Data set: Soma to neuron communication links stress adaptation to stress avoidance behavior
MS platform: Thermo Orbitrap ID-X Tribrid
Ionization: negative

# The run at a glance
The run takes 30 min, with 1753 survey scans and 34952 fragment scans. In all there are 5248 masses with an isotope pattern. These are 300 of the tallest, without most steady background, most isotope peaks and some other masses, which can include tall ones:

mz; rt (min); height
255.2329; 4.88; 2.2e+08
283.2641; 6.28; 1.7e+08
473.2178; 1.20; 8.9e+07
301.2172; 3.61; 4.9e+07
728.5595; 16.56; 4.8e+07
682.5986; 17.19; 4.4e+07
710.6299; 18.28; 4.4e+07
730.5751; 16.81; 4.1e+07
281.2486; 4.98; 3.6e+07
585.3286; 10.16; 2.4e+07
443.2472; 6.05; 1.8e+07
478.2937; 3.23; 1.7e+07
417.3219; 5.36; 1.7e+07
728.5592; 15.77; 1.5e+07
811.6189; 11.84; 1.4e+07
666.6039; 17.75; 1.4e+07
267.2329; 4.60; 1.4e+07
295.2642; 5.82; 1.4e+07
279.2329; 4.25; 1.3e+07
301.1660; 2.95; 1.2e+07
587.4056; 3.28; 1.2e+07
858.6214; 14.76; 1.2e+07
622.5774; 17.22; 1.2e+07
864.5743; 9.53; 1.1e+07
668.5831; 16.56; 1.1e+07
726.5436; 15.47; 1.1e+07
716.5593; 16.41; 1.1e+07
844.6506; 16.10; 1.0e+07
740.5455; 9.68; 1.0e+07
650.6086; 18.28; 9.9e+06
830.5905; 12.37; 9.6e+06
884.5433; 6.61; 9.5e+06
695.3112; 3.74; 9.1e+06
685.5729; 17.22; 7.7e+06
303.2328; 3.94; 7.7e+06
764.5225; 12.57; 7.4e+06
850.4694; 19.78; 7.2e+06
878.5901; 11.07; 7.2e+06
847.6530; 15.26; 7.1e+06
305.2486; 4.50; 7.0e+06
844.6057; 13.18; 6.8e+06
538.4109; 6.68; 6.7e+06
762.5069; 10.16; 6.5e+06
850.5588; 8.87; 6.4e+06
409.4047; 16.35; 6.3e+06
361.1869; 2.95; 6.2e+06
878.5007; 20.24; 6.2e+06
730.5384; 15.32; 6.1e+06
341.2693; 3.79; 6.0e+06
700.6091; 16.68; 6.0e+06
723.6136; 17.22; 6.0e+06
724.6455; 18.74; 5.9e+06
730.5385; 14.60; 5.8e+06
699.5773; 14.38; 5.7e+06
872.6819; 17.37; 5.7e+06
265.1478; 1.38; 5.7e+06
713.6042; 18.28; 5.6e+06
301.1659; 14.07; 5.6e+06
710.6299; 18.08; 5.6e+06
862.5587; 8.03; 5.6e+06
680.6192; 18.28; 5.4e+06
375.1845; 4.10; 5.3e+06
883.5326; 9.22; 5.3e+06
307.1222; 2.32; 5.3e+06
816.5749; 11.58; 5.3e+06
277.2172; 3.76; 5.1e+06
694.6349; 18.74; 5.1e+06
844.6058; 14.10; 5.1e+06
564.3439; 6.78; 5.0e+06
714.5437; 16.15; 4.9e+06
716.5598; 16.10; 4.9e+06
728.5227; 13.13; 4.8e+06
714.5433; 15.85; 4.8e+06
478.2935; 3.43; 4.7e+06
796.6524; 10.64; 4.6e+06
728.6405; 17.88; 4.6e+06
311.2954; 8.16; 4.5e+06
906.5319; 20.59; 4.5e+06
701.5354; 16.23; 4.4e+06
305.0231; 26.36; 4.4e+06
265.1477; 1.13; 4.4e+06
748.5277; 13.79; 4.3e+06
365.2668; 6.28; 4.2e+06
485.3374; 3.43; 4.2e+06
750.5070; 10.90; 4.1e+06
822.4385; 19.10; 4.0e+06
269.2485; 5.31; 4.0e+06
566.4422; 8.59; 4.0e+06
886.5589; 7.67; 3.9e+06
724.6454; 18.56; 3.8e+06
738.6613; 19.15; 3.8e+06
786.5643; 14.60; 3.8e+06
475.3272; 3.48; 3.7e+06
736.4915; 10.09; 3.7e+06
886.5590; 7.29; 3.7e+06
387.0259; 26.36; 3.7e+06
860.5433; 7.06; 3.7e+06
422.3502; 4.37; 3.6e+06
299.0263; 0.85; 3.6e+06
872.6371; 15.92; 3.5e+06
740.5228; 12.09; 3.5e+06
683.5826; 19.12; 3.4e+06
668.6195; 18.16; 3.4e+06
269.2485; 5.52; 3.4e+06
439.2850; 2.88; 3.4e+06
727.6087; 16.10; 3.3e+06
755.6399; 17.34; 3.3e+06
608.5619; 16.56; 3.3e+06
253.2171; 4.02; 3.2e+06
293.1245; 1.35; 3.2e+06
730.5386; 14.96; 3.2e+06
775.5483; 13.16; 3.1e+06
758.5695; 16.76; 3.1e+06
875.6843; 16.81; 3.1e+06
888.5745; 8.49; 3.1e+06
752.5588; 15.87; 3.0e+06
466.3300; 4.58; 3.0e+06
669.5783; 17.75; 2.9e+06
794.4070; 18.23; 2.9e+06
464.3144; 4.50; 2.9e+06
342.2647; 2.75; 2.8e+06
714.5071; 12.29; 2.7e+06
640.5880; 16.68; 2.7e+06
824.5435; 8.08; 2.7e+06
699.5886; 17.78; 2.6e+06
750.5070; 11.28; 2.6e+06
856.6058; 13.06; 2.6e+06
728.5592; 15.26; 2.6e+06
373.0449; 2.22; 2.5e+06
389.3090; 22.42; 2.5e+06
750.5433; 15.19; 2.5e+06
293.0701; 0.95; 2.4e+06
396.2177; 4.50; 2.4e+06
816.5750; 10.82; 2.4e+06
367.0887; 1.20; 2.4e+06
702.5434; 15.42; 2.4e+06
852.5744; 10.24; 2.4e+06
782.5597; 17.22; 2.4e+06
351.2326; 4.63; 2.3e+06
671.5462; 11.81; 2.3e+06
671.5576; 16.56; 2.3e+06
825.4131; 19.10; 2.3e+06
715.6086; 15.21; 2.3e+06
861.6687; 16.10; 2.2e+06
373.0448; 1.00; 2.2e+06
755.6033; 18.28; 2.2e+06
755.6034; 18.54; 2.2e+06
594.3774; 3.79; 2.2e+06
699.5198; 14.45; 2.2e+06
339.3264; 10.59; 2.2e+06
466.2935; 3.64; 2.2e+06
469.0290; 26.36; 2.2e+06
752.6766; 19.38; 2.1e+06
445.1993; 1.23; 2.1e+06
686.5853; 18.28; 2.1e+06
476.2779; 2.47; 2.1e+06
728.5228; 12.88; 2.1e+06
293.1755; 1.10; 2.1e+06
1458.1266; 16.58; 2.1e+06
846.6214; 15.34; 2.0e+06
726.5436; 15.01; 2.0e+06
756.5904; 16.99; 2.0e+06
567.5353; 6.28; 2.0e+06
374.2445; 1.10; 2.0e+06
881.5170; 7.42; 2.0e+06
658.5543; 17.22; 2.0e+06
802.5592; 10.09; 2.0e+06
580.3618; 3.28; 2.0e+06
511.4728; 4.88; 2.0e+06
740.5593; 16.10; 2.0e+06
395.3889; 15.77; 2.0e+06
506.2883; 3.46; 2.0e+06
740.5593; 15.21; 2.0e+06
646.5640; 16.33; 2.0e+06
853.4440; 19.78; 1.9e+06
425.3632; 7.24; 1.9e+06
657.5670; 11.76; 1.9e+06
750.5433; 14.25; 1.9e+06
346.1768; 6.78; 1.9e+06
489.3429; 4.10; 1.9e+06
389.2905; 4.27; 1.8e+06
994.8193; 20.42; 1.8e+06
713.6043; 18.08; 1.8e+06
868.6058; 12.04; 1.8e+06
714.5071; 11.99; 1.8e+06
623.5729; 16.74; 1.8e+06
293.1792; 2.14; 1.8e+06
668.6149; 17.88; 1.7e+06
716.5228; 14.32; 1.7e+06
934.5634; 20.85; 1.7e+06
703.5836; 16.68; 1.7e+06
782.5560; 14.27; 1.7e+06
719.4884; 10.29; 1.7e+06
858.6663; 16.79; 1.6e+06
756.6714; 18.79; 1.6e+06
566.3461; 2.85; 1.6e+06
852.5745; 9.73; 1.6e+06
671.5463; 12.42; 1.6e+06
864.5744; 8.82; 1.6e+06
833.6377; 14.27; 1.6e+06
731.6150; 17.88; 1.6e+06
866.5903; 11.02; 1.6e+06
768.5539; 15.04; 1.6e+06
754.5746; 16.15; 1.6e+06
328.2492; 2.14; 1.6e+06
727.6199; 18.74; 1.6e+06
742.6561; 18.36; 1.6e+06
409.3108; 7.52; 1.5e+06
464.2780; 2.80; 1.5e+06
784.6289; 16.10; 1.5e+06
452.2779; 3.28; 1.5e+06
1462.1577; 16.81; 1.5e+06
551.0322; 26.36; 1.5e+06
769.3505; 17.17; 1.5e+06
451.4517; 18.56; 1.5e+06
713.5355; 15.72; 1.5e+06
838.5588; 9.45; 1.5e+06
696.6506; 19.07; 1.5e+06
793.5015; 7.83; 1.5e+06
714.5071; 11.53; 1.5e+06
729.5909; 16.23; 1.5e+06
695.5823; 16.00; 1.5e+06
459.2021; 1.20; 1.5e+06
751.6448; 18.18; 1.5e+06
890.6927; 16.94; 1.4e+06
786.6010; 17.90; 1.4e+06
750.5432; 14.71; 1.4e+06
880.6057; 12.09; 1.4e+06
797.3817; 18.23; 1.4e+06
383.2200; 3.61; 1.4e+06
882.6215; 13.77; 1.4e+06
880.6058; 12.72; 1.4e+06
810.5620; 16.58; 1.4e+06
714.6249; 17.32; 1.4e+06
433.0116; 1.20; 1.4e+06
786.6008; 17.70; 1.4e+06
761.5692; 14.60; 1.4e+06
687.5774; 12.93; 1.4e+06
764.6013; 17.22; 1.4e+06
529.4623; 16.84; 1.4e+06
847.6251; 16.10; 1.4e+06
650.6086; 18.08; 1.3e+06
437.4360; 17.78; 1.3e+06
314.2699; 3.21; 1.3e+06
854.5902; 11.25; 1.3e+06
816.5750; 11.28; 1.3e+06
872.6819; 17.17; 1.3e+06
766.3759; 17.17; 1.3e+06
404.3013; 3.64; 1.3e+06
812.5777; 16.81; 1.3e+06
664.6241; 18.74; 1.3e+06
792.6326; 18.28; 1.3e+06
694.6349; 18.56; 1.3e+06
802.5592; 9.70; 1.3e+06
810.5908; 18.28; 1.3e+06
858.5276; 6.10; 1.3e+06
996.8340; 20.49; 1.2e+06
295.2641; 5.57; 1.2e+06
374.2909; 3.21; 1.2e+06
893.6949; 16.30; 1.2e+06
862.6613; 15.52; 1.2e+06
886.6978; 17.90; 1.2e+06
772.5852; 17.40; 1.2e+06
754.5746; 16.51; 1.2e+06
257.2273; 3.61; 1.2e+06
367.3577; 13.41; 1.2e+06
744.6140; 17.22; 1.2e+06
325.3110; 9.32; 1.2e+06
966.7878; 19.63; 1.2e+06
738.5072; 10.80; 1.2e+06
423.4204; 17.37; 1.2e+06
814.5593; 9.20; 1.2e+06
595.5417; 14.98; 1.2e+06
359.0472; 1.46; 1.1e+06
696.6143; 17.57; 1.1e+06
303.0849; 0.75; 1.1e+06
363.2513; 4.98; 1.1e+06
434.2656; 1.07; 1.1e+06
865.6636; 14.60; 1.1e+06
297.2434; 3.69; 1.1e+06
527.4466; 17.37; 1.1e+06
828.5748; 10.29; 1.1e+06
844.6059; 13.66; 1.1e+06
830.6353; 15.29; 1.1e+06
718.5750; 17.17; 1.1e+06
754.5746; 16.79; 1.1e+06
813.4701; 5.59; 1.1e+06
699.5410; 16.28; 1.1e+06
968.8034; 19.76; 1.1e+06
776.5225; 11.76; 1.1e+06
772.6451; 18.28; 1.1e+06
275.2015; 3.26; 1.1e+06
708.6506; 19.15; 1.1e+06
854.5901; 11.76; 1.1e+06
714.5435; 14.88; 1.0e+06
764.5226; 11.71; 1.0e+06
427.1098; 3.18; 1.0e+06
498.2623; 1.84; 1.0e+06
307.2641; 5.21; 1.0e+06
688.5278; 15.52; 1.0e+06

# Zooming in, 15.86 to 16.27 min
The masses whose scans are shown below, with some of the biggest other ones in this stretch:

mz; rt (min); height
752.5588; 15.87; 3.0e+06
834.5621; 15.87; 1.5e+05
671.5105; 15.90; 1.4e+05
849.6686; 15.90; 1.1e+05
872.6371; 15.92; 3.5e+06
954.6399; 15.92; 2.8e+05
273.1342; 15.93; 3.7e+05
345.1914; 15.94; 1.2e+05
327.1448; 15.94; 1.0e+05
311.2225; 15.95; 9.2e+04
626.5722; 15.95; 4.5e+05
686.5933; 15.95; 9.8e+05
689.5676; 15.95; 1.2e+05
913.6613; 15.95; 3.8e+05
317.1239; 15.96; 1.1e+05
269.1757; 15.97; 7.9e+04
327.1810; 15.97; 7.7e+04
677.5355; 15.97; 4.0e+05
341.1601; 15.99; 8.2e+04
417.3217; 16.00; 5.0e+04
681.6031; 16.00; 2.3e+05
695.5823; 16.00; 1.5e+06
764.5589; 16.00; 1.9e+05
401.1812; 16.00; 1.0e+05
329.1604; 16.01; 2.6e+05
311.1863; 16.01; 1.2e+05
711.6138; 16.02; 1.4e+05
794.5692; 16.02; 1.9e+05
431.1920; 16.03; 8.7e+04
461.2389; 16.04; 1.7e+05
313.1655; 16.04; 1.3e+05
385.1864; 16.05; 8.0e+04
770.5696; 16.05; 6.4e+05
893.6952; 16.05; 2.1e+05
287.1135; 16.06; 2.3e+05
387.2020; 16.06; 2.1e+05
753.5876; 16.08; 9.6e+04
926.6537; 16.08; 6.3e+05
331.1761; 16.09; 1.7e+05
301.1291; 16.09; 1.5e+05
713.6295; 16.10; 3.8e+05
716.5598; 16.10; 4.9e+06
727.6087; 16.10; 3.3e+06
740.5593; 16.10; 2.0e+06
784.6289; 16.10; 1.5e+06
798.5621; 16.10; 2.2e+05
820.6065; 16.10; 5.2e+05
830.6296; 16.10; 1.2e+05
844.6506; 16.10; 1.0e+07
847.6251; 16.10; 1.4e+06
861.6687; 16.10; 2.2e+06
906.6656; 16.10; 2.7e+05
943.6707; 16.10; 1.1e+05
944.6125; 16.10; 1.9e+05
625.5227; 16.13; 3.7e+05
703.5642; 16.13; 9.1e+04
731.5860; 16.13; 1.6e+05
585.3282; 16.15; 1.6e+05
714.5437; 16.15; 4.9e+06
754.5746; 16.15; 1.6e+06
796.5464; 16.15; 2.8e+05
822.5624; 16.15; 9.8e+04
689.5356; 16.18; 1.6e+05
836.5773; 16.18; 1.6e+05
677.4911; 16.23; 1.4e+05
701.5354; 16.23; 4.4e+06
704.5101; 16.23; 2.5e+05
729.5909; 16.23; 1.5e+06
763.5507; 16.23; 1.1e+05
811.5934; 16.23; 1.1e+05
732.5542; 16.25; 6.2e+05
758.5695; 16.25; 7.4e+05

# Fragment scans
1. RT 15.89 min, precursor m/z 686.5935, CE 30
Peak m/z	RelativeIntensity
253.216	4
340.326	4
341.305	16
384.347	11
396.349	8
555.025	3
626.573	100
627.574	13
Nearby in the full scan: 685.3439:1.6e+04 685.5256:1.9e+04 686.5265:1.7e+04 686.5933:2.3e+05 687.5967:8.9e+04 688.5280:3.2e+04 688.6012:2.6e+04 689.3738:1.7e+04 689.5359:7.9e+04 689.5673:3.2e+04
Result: C40H80NO7-; most likely C38H77NO5 as [M+CH3COO]-. No structure assigned. Class: Sphingolipids.
Fragment ions:
- 626.573 C38H76NO5- loss of C2H4O2
- 396.349 C24H46NO3-

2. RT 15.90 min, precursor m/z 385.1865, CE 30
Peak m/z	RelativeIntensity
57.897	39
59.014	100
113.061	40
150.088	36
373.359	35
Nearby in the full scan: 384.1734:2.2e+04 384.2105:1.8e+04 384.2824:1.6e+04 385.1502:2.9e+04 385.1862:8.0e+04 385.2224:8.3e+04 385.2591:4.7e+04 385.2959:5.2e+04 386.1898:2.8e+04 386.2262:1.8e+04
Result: The ion is C19H29O8-. This scan alone may not settle the call. The spectrum may be mixed.
Fragment ions:
- 113.061 C6H9O2-
- 59.014 C2H3O2-

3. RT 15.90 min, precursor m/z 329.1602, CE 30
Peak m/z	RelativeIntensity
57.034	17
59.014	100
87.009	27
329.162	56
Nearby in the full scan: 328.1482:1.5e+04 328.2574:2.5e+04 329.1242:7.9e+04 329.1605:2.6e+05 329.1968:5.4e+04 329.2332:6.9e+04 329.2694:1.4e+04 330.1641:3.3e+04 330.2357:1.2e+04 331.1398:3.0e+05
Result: Tentative composition C16H25O7-.
Fragment ions:
- 329.162 precursor
- 87.009 C3H3O3-
- 59.014 C2H3O2-
- 57.034 C3H5O-

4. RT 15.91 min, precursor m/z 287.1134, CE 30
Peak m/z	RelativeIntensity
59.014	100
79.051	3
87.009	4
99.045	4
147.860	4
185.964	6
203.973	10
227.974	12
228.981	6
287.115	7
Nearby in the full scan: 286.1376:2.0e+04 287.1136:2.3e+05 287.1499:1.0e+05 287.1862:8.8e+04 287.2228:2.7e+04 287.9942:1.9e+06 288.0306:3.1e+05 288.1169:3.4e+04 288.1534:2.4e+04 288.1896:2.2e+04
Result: Tentative composition C13H19O7-. The spectrum may be mixed.
Fragment ions:
- 287.115 precursor
- 99.045 C5H7O2-
- 59.014 C2H3O2-

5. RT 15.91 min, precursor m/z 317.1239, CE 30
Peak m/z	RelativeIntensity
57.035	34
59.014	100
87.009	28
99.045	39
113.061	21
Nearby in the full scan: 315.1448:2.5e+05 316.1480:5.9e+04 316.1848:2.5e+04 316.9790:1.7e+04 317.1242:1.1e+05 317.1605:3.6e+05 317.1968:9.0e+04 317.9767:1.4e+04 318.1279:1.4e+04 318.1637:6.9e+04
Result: Tentative composition C14H21O8-. The spectrum may be mixed.
Fragment ions:
- 113.061 C6H9O2-
- 99.045 C5H7O2-
- 87.009 C3H3O3-
- 59.014 C2H3O2-
- 57.035 C3H5O-

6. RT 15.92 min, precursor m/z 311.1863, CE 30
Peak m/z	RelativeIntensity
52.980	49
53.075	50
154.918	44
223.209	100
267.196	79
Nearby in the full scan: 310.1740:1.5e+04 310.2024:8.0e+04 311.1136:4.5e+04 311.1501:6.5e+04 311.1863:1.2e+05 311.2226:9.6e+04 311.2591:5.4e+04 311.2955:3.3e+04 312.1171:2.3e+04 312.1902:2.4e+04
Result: Tentative composition C17H27O5-. This scan alone may not settle the call. The spectrum may be mixed.

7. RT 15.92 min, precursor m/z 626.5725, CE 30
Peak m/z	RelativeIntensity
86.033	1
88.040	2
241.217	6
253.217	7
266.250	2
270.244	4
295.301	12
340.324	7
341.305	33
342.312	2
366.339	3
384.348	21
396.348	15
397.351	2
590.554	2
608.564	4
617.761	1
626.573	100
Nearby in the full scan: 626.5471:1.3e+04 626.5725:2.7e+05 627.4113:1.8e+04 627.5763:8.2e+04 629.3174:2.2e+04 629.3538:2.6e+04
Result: Elutes with scan 1, and together they fit one molecule, C38H77NO5, as [M+CH3COO]- there and [M-H]- here. So this ion is probably C38H76NO5-.
Fragment ions:
- 626.573 precursor
- 396.348 C24H46NO3-
- 384.348 C23H46NO3-
- 341.305 C21H41O3-
- 295.301 C20H39O-
- 270.244 C16H32NO2-
- 253.217 C16H29O2-
- 241.217 C15H29O2-
- 88.040 C3H6NO2-

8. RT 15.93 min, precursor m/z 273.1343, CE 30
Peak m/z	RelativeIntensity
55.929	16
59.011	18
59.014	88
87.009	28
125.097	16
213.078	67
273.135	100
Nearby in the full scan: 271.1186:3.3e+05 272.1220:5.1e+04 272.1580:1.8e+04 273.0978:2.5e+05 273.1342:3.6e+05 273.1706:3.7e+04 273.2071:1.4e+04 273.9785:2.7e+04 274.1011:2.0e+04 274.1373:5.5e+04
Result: The ion is C13H21O6-. This scan alone may not settle the call.
Fragment ions:
- 273.135 precursor
- 125.097 C8H13O-
- 87.009 C3H3O3-
- 59.014 C2H3O2-

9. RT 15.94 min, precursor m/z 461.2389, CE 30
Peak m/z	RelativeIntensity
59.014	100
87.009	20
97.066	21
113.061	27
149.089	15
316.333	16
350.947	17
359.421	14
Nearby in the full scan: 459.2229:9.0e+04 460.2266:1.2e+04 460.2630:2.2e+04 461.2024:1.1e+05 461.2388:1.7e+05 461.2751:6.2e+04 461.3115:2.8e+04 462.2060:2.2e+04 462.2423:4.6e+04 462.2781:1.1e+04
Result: Tentative composition C22H37O10-. The spectrum may be mixed.
Fragment ions:
- 113.061 C6H9O2-
- 97.066 C6H9O-
- 87.009 C3H3O3-
- 59.014 C2H3O2-

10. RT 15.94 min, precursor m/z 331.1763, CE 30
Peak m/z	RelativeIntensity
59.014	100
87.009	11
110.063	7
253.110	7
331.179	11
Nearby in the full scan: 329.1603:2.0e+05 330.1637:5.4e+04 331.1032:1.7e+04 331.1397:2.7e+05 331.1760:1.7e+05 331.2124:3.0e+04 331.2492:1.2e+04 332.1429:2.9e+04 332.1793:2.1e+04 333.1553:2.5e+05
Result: The ion is C16H27O7-. This scan alone may not settle the call. The spectrum may be mixed.
Fragment ions:
- 331.179 precursor
- 87.009 C3H3O3-
- 59.014 C2H3O2-

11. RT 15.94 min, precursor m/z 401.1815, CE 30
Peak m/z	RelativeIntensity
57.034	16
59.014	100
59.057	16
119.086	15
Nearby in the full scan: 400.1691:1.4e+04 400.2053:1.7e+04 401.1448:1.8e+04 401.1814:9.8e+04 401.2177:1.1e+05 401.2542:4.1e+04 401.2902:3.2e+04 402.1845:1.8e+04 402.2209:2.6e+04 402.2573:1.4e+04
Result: Tentative composition C19H29O9-. The spectrum may be mixed.
Fragment ions:
- 119.086 C9H11-
- 59.014 C2H3O2-
- 57.034 C3H5O-

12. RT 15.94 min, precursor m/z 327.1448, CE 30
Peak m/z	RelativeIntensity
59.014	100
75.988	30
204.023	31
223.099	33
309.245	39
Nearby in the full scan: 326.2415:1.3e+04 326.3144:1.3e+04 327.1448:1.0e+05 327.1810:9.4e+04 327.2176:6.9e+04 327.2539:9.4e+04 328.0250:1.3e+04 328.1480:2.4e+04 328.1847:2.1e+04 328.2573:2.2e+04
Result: Tentative composition C16H23O7-. This scan alone may not settle the call. The spectrum may be mixed.

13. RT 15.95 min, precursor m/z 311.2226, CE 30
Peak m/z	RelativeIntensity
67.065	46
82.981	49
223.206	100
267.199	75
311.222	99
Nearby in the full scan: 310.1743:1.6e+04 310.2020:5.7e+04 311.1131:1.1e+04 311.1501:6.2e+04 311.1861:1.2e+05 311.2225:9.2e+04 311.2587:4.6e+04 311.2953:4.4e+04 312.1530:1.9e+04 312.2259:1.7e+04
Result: Tentative composition C18H31O4-. The spectrum may be mixed.

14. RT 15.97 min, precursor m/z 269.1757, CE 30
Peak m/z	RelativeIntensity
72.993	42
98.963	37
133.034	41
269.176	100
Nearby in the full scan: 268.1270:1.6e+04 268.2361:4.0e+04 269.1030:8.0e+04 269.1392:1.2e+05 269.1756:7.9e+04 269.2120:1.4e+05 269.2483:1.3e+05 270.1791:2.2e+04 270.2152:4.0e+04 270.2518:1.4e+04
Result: Tentative composition C15H25O4-. The spectrum may be mixed.

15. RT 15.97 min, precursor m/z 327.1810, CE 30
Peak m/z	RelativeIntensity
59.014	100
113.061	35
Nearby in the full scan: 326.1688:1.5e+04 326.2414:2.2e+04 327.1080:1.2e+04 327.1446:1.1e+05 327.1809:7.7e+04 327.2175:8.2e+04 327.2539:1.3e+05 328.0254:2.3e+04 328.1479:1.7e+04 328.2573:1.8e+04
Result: Tentative composition C17H27O6-. The spectrum may be mixed.
Fragment ions:
- 113.061 C6H9O2-
- 59.014 C2H3O2-

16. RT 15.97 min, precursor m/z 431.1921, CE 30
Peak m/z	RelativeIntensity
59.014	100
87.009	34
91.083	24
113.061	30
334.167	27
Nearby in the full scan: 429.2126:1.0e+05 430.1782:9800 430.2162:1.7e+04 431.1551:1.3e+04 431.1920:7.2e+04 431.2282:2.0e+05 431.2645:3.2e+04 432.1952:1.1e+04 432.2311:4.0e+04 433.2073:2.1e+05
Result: The ion is C20H31O10-. This scan alone may not settle the call. The spectrum may be mixed.
Fragment ions:
- 113.061 C6H9O2-
- 87.009 C3H3O3-
- 59.014 C2H3O2-

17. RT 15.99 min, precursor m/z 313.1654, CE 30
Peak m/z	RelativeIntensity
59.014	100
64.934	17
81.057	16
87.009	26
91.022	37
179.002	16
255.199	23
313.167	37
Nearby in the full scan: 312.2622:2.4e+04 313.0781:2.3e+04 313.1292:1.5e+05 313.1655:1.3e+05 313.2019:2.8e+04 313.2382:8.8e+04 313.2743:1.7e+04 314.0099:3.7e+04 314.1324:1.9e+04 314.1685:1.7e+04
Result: Tentative composition C16H25O6-. This scan alone may not settle the call. The spectrum may be mixed.
Fragment ions:
- 313.167 precursor
- 87.009 C3H3O3-
- 59.014 C2H3O2-

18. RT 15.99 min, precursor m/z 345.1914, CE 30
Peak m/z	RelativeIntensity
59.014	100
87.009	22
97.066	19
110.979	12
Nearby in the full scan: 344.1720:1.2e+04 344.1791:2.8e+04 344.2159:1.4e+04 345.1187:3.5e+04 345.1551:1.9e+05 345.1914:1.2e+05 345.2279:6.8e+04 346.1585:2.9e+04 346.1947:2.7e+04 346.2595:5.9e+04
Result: Tentative composition C17H29O7-. The spectrum may be mixed.
Fragment ions:
- 97.066 C6H9O-
- 87.009 C3H3O3-
- 59.014 C2H3O2-

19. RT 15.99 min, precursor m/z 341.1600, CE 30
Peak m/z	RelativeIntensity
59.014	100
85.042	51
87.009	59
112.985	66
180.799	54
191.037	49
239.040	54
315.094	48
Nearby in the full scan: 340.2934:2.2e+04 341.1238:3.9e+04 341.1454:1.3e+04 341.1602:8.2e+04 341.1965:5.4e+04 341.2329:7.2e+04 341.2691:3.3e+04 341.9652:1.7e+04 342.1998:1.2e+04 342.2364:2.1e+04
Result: Tentative composition C17H25O7-. This scan alone may not settle the call. Much of the strong signal is not assigned to this ion. The spectrum may be mixed.

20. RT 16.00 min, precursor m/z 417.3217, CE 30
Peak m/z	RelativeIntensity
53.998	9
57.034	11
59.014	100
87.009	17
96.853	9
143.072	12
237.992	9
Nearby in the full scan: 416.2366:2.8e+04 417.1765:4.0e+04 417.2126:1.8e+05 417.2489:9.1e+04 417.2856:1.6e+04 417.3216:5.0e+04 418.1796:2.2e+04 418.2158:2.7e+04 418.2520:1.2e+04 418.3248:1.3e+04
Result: Tentative composition C23H45O6-. This scan alone may not settle the call. The spectrum may be mixed.
Fragment ions:
- 143.072 C7H11O3-
- 87.009 C3H3O3-
- 59.014 C2H3O2-
- 57.034 C3H5O-

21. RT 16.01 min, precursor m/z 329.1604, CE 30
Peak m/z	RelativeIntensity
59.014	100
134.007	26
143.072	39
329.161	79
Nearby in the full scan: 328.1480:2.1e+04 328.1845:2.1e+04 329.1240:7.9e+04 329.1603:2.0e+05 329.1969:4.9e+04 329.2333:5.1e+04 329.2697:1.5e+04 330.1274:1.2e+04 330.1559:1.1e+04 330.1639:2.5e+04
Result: Tentative composition C16H25O7-. This scan alone may not settle the call.
Fragment ions:
- 329.161 precursor
- 143.072 C7H11O3-
- 59.014 C2H3O2-

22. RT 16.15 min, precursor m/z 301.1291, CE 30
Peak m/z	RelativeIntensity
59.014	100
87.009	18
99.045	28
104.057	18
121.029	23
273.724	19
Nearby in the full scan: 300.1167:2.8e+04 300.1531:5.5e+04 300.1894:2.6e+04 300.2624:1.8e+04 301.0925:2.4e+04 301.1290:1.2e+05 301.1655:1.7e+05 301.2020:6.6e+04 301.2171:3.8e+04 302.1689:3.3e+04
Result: Tentative composition C14H21O7-. The spectrum may be mixed.
Fragment ions:
- 121.029 C7H5O2-
- 99.045 C5H7O2-
- 87.009 C3H3O3-
- 59.014 C2H3O2-

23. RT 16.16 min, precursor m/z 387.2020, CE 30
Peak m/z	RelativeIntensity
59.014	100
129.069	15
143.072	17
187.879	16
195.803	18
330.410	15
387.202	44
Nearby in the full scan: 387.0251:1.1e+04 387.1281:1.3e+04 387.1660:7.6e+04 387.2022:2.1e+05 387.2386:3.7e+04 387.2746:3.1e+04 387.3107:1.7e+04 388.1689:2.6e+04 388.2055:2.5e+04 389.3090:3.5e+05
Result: Tentative composition C19H31O8-.
Fragment ions:
- 387.202 precursor
- 143.072 C7H11O3-
- 59.014 C2H3O2-

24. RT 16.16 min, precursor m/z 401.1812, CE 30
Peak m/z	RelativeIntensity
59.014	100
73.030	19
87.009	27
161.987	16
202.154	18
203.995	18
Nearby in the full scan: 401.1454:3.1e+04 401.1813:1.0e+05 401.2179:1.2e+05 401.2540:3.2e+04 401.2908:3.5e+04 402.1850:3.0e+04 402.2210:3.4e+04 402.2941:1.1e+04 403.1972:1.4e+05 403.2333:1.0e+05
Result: Tentative composition C19H29O9-. The spectrum may be mixed.
Fragment ions:
- 87.009 C3H3O3-
- 73.030 C3H5O2-
- 59.014 C2H3O2-

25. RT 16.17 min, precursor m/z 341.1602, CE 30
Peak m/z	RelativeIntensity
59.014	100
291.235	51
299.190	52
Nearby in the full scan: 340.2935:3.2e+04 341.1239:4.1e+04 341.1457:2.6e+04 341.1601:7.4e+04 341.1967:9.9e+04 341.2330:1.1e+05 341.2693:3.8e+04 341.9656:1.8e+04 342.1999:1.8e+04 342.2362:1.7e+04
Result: Tentative composition C17H25O7-. The spectrum may be mixed.

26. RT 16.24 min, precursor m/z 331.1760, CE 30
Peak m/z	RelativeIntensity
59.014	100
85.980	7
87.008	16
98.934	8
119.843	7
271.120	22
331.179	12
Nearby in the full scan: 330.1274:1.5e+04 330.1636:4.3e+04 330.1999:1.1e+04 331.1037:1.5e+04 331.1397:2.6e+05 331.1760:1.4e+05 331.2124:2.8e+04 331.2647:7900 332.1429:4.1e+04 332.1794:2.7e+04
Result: The ion is C16H27O7-.
Fragment ions:
- 331.179 precursor
- 87.008 C3H3O3-
- 59.014 C2H3O2-

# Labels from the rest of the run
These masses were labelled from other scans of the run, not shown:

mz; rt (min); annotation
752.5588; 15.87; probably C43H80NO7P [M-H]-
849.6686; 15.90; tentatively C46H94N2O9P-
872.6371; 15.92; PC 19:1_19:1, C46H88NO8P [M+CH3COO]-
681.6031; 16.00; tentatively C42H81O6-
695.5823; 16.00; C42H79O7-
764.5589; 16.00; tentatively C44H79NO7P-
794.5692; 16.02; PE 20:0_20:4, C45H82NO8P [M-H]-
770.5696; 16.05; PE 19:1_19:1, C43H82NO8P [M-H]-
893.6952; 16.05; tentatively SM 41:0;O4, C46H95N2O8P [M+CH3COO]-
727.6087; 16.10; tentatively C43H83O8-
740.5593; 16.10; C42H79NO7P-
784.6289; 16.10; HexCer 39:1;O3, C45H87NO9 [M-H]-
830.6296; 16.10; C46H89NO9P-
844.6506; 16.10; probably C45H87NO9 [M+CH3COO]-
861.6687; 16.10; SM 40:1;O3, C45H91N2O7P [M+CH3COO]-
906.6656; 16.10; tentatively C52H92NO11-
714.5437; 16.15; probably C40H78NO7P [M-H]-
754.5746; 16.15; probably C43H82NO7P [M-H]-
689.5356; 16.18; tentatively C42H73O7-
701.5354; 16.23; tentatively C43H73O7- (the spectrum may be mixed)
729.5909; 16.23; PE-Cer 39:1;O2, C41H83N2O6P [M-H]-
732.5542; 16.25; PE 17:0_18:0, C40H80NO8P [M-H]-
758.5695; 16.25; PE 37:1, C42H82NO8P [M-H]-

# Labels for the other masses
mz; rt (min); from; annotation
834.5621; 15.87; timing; probably [M-H+CH3COONa]- of the molecule that gives 752.5588 (C43H80NO7P)
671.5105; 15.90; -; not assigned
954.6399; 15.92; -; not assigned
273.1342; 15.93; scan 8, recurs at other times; probably C13H21O6- (perhaps background, or a peak's tail)
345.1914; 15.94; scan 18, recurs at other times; tentatively C17H29O7- (the spectrum may be mixed) (perhaps background, or a peak's tail)
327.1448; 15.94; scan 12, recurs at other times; tentatively C16H23O7- (the spectrum may be mixed) (perhaps background, or a peak's tail)
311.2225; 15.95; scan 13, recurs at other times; tentatively C18H31O4- (the spectrum may be mixed) (perhaps background, or a peak's tail)
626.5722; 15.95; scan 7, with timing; probably [M-H]- of the molecule that gives 686.5933 (C38H77NO5)
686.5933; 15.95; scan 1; probably C38H77NO5 [M+CH3COO]-
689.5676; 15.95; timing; probably [M+NO3]- of the molecule that gives 686.5933 (C38H77NO5)
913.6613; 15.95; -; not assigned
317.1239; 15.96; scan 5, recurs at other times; tentatively C14H21O8- (the spectrum may be mixed) (perhaps background, or a peak's tail)
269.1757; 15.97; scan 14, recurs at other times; tentatively C15H25O4- (the spectrum may be mixed) (perhaps background, or a peak's tail)
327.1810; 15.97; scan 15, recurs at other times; tentatively C17H27O6- (the spectrum may be mixed) (perhaps background, or a peak's tail)
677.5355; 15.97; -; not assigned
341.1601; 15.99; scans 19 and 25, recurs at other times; tentatively C17H25O7- (the spectrum may be mixed) (perhaps background, or a peak's tail)
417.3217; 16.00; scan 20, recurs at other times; tentatively C23H45O6- (the spectrum may be mixed) (perhaps background, or a peak's tail)
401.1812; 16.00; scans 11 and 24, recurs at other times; tentatively C19H29O9- (the spectrum may be mixed) (perhaps background, or a peak's tail)
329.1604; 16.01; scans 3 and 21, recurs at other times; tentatively C16H25O7- (perhaps background, or a peak's tail)
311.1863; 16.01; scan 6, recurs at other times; tentatively C17H27O5- (the spectrum may be mixed) (perhaps background, or a peak's tail)
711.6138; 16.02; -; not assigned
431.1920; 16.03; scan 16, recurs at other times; probably C20H31O10- (the spectrum may be mixed) (perhaps background, or a peak's tail)
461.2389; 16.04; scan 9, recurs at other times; tentatively C22H37O10- (the spectrum may be mixed) (perhaps background, or a peak's tail)
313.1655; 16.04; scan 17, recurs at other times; tentatively C16H25O6- (the spectrum may be mixed) (perhaps background, or a peak's tail)
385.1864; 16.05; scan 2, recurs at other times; probably C19H29O8- (the spectrum may be mixed) (perhaps background, or a peak's tail)
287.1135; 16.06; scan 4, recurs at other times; tentatively C13H19O7- (the spectrum may be mixed) (perhaps background, or a peak's tail)
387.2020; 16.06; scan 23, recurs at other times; tentatively C19H31O8- (perhaps background, or a peak's tail)
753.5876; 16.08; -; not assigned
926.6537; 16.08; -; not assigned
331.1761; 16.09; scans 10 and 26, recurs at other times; probably C16H27O7- (the spectrum may be mixed) (perhaps background, or a peak's tail)
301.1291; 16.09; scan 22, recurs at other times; tentatively C14H21O7- (the spectrum may be mixed) (perhaps background, or a peak's tail)
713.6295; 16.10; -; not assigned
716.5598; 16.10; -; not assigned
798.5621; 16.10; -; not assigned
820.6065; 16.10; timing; probably [M+Cl]- of the molecule that gives 784.6289 (HexCer 39:1;O3)
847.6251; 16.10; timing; probably [M+NO3]- of the molecule that gives 784.6289 (HexCer 39:1;O3)
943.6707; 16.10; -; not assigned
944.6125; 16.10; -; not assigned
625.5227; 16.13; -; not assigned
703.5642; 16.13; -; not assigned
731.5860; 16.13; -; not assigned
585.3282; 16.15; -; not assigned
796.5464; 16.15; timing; probably [M-H+CH3COONa]- of the molecule that gives 714.5437 (C40H78NO7P)
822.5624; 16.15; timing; probably [M-H+HCOONa]- of the molecule that gives 754.5746 (C43H82NO7P)
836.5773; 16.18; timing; probably [M-H+CH3COONa]- of the molecule that gives 754.5746 (C43H82NO7P)
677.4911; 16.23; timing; probably [M+Cl]- of the molecule that gives 701.5354 (tentatively C41H70O5)
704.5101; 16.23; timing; probably [M+NO3]- of the molecule that gives 701.5354 (tentatively C41H70O5)
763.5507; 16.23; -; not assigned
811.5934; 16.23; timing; probably [M-H+CH3COONa]- of the molecule that gives 729.5909 (PE-Cer 39:1;O2)

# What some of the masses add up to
- At 15.87 min, 2 masses probably come from one molecule, C43H80NO7P: 752.5588 [M-H]- and 834.5621 [M-H+CH3COONa]-.
- At 15.95 min, 3 masses probably come from one molecule, C38H77NO5: 686.5933 [M+CH3COO]-, 626.5722 [M-H]- and 689.5676 [M+NO3]-.
- At 16.10 min, 3 masses probably come from one molecule, HexCer 39:1;O3 (C45H87NO9): 784.6289 [M-H]-, 820.6065 [M+Cl]- and 847.6251 [M+NO3]-.
- At 16.15 min, 2 masses probably come from one molecule, C40H78NO7P: 714.5437 [M-H]- and 796.5464 [M-H+CH3COONa]-.
- At 16.15 min, 3 masses probably come from one molecule, C43H82NO7P: 754.5746 [M-H]-, 822.5624 [M-H+HCOONa]- and 836.5773 [M-H+CH3COONa]-.
- At 16.23 min, 2 masses probably come from one molecule, PE-Cer 39:1;O2 (C41H83N2O6P): 729.5909 [M-H]- and 811.5934 [M-H+CH3COONa]-.
- At 16.23 min, 3 masses probably come from one molecule, C41H70O5: 701.5354 [M+CH3COO]-, 677.4911 [M+Cl]- and 704.5101 [M+NO3]-.